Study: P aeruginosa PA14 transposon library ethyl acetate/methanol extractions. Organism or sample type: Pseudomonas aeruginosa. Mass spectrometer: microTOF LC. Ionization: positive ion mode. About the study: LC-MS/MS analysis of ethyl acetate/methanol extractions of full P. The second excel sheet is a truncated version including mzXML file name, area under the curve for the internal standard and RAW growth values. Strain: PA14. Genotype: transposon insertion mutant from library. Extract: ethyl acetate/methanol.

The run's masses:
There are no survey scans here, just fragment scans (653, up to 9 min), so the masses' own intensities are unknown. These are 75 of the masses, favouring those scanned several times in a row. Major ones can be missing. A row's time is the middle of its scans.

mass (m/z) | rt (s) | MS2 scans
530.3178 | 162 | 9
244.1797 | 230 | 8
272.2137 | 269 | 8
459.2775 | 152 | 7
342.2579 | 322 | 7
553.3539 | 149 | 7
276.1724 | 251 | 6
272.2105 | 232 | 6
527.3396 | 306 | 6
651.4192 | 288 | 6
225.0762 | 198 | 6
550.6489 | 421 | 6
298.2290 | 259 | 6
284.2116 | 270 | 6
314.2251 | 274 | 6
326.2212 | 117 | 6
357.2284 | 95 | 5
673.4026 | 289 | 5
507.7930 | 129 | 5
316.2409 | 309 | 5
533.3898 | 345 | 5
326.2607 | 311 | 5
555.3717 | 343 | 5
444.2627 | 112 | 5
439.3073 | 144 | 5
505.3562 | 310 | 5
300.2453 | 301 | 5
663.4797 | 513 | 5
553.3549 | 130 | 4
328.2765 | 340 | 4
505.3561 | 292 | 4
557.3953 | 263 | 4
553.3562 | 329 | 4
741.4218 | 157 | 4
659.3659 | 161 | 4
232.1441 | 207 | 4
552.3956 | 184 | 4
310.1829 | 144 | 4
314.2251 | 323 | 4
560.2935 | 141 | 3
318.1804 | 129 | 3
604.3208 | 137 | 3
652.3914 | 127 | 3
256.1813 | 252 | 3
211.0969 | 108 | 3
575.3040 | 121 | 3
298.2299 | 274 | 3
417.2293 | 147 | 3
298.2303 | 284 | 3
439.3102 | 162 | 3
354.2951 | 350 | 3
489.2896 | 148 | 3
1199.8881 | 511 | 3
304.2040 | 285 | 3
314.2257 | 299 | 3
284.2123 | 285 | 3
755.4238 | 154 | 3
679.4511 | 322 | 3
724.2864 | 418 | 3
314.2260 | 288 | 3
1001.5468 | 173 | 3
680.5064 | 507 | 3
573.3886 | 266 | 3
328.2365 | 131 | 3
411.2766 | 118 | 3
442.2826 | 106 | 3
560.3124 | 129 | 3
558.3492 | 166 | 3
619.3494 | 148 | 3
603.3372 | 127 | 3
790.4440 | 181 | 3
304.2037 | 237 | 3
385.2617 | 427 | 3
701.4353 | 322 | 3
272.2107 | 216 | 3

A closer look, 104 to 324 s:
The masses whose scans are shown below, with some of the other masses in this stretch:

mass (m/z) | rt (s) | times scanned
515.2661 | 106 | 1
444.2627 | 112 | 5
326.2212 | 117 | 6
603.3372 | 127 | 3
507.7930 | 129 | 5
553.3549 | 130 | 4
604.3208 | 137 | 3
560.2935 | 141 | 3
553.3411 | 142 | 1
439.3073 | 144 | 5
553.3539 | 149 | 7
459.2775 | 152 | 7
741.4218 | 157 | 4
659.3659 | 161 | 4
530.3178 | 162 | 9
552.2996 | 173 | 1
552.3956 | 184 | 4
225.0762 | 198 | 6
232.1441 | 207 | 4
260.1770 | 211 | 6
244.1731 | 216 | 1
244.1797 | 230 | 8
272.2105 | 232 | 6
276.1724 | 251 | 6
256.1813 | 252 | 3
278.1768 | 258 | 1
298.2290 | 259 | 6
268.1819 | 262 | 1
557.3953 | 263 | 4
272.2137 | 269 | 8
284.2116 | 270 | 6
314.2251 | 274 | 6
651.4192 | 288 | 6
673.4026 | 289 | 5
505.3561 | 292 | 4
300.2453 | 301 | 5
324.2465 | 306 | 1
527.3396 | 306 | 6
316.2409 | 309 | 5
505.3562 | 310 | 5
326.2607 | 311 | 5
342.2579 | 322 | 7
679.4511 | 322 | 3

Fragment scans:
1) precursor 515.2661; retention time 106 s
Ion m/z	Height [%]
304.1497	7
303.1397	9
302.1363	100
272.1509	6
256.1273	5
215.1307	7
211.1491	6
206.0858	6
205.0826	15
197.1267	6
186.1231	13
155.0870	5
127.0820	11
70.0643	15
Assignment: Ion formula probably C27H39N4O4S+. A better scan would help confirm this.
Chance of each structure for C27H38N4O4S [M+H]+: 24% Cc1ncsc1-c1ccc(CNC(=O)C2CCCN2C(=O)C(NC(=O)OC(C)(C)C)C(C)(C)C)cc1; 76% other
Peaks: 304.1497: C16H22N3OS+; 302.1363: C17H20NO4+; 256.1273: C11H18N3O4+; 186.1231: C8H16N3O2+; 70.0643: C4H8N+

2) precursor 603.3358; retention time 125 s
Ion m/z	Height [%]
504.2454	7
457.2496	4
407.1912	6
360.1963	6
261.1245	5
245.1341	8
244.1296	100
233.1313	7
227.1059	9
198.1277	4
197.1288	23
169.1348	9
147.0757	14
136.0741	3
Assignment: Ion formula probably C26H47N6O10+. This ion alone may not settle the call.
Peaks: 504.2454: C24H34N5O7+; 360.1963: C12H30N3O9+; 244.1296: C10H18N3O4+; 233.1313: C18H17+; 197.1288: C10H17N2O2+; 169.1348: C9H17N2O+; 147.0757: C5H11N2O3+

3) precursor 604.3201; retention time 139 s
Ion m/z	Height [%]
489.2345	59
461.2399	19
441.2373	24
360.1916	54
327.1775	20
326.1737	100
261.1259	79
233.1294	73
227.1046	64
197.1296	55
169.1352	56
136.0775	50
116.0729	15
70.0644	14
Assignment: Likely CC(C)C(N)C(=O)N1CCCC1C(=O)NC(Cc1ccc(O)cc1)C(=O)N1CCCC1C(=O)NC(CCC(N)=O)C(=O)O or a close isomer (C29H42N6O8, [M+H]+). Class: Polypeptides. What was isolated is the M+1 isotope of that ion.

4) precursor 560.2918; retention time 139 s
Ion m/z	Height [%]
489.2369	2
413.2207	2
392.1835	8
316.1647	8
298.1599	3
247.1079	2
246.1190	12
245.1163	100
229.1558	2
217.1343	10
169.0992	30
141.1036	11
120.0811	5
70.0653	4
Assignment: Likely formula C24H41N5O10 ([M+H]+, ion C24H42N5O10+). A better scan would help confirm this.
Chance of each structure for C24H41N5O10 [M+H]+: 9% CCC(C)C(NC(=O)C(CCC(=O)O)NC(=O)C(N)C(C)O)C(=O)N1CCCC1C(=O)NC(C(=O)O)C(C)O (in silico); 5% CC(C)CC(NC(=O)C(CCC(=O)O)NC(=O)C(N)C(C)O)C(=O)N1CCCC1C(=O)NC(C(=O)O)C(C)O (in silico); 86% other
Peaks: 316.1647: C12H22N5O5+; 245.1163: C15H17O3+; 217.1343: C13H17N2O+; 169.0992: C13H13+; 141.1036: C7H13N2O+; 120.0811: C8H10N+

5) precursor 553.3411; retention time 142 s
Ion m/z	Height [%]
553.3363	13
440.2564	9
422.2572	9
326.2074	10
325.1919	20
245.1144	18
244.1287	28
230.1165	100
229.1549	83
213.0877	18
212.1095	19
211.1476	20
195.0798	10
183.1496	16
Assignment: Ion formula probably C26H45N6O7+. A better scan would help confirm this.
Chance of each structure for C26H44N6O7 [M+H]+: 17% CC(C)CC(N)C(=O)N1CCCC1C(=O)NC(C(=O)N1CCCC1C(=O)NC(CCC(N)=O)C(=O)O)C(C)C; 4% CCC(C)C(N)C(=O)N1CCCC1C(=O)NC(C(=O)N1CCCC1C(=O)NC(CCC(N)=O)C(=O)O)C(C)C (in silico); 79% other
Peaks: 553.3363: precursor; 440.2564: C25H34N3O4+; 326.2074: C16H28N3O4+; 244.1287: C10H18N3O4+; 230.1165: C14H16NO2+; 229.1549: C11H21N2O3+; 212.1095: C14H14NO+; 211.1476: C16H19+; 195.0798: C14H11O+; 183.1496: C10H19N2O+

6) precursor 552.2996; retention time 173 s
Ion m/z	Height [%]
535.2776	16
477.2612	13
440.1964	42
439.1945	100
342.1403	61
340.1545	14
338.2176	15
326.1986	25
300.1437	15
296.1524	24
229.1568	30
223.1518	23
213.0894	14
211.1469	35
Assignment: Ion formula probably C26H42N5O8+. The call may need more than this one scan.
Peaks: 535.2776: C26H39N4O8+ (loss of NH3); 477.2612: C25H37N2O7+ (loss of CH5N3O); 342.1403: C13H20N5O6+; 211.1469: C16H19+

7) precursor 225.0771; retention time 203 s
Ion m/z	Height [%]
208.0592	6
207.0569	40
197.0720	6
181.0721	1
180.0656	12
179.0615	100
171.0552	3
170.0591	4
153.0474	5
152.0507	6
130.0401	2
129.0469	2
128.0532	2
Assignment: Ion formula probably C12H9N4O+.

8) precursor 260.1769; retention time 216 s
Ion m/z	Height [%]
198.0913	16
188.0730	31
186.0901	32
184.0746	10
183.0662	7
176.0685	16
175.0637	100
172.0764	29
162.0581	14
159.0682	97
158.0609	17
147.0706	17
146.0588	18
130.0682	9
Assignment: Ion formula probably C15H22N3O+. The call may need more than this one scan.

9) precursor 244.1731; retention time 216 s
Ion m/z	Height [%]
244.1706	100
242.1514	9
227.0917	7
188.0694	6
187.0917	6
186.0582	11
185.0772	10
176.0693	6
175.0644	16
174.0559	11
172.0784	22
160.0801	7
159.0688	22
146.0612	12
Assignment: Likely HHQ, CCCCCCCc1cc(=O)c2ccccc2[nH]1 (C16H21NO, [M+H]+).

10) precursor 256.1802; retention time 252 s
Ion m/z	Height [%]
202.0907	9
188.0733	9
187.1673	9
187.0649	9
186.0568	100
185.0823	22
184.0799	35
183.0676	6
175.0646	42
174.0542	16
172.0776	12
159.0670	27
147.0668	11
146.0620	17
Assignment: Reads as calcium adduct ion (CaC12H28N2O+). A better scan would help confirm this.

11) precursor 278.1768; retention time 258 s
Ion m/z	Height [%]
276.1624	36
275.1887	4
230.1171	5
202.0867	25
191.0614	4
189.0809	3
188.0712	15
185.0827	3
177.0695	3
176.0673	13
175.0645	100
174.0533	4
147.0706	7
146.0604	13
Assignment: Ion formula probably C16H24NO3+.
Peaks: 230.1171: C14H16NO2+; 146.0604: C9H8NO+

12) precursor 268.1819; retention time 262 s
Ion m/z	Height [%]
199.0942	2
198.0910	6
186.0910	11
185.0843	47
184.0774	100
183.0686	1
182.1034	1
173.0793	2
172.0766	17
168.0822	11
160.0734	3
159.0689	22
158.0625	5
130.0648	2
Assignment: Reads as calcium adduct ion (CaC13H28N2O+).

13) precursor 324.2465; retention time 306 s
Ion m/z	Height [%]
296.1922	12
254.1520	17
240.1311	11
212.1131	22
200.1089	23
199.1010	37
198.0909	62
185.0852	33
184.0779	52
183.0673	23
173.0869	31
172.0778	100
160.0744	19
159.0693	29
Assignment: Reads as calcium adduct ion (CaC17H36N2O+).

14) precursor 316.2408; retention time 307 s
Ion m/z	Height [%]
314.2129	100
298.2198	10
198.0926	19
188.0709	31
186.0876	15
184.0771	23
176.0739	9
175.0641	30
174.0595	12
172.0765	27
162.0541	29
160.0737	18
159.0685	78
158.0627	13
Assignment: Reads as calcium adduct ion (CaC15H36N2O2+).

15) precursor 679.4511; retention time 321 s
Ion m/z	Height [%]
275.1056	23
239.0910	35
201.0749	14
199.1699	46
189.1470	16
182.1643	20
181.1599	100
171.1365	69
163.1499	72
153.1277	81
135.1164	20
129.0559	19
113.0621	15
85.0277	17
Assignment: Ion formula probably C44H59N2O4+. This ion alone may not settle the call.
Peaks: 199.1699: C12H23O2+; 189.1470: C10H21O3+; 181.1599: C12H21O+; 171.1365: C10H19O2+; 163.1499: C12H19+; 153.1277: C10H17O+; 135.1164: C10H15+; 129.0559: C6H9O3+; 85.0277: C4H5O2+

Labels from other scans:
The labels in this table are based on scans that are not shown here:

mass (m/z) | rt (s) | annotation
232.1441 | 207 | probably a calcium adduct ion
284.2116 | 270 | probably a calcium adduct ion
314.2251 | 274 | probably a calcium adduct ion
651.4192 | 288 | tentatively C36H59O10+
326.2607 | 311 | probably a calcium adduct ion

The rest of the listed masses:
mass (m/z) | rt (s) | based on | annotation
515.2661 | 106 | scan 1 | tentatively C27H39N4O4S+
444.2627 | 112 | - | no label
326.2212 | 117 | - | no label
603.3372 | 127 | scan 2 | tentatively C26H47N6O10+
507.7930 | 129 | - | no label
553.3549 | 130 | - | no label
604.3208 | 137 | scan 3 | perhaps an isotope peak of C29H43N6O8+
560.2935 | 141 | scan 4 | probably C24H41N5O10 [M+H]+
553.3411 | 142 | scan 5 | tentatively C26H45N6O7+
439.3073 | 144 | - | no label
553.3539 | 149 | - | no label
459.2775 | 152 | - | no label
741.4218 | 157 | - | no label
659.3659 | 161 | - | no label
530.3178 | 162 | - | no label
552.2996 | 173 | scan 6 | tentatively C26H42N5O8+
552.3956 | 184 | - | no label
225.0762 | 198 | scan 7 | tentatively C12H9N4O+
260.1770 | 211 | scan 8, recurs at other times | tentatively C15H22N3O+ (perhaps background, or a peak's tail)
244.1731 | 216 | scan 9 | likely HHQ, C16H21NO [M+H]+
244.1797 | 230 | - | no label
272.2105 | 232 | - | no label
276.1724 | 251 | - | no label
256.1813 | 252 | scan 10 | probably a calcium adduct ion
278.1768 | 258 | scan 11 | tentatively C16H24NO3+
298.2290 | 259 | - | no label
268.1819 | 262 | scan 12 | probably a calcium adduct ion
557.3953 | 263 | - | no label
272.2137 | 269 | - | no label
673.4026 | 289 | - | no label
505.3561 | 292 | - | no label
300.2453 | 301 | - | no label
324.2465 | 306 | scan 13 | probably a calcium adduct ion
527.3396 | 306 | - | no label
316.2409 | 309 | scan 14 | probably a calcium adduct ion
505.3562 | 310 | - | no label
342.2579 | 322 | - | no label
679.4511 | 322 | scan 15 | tentatively C44H59N2O4+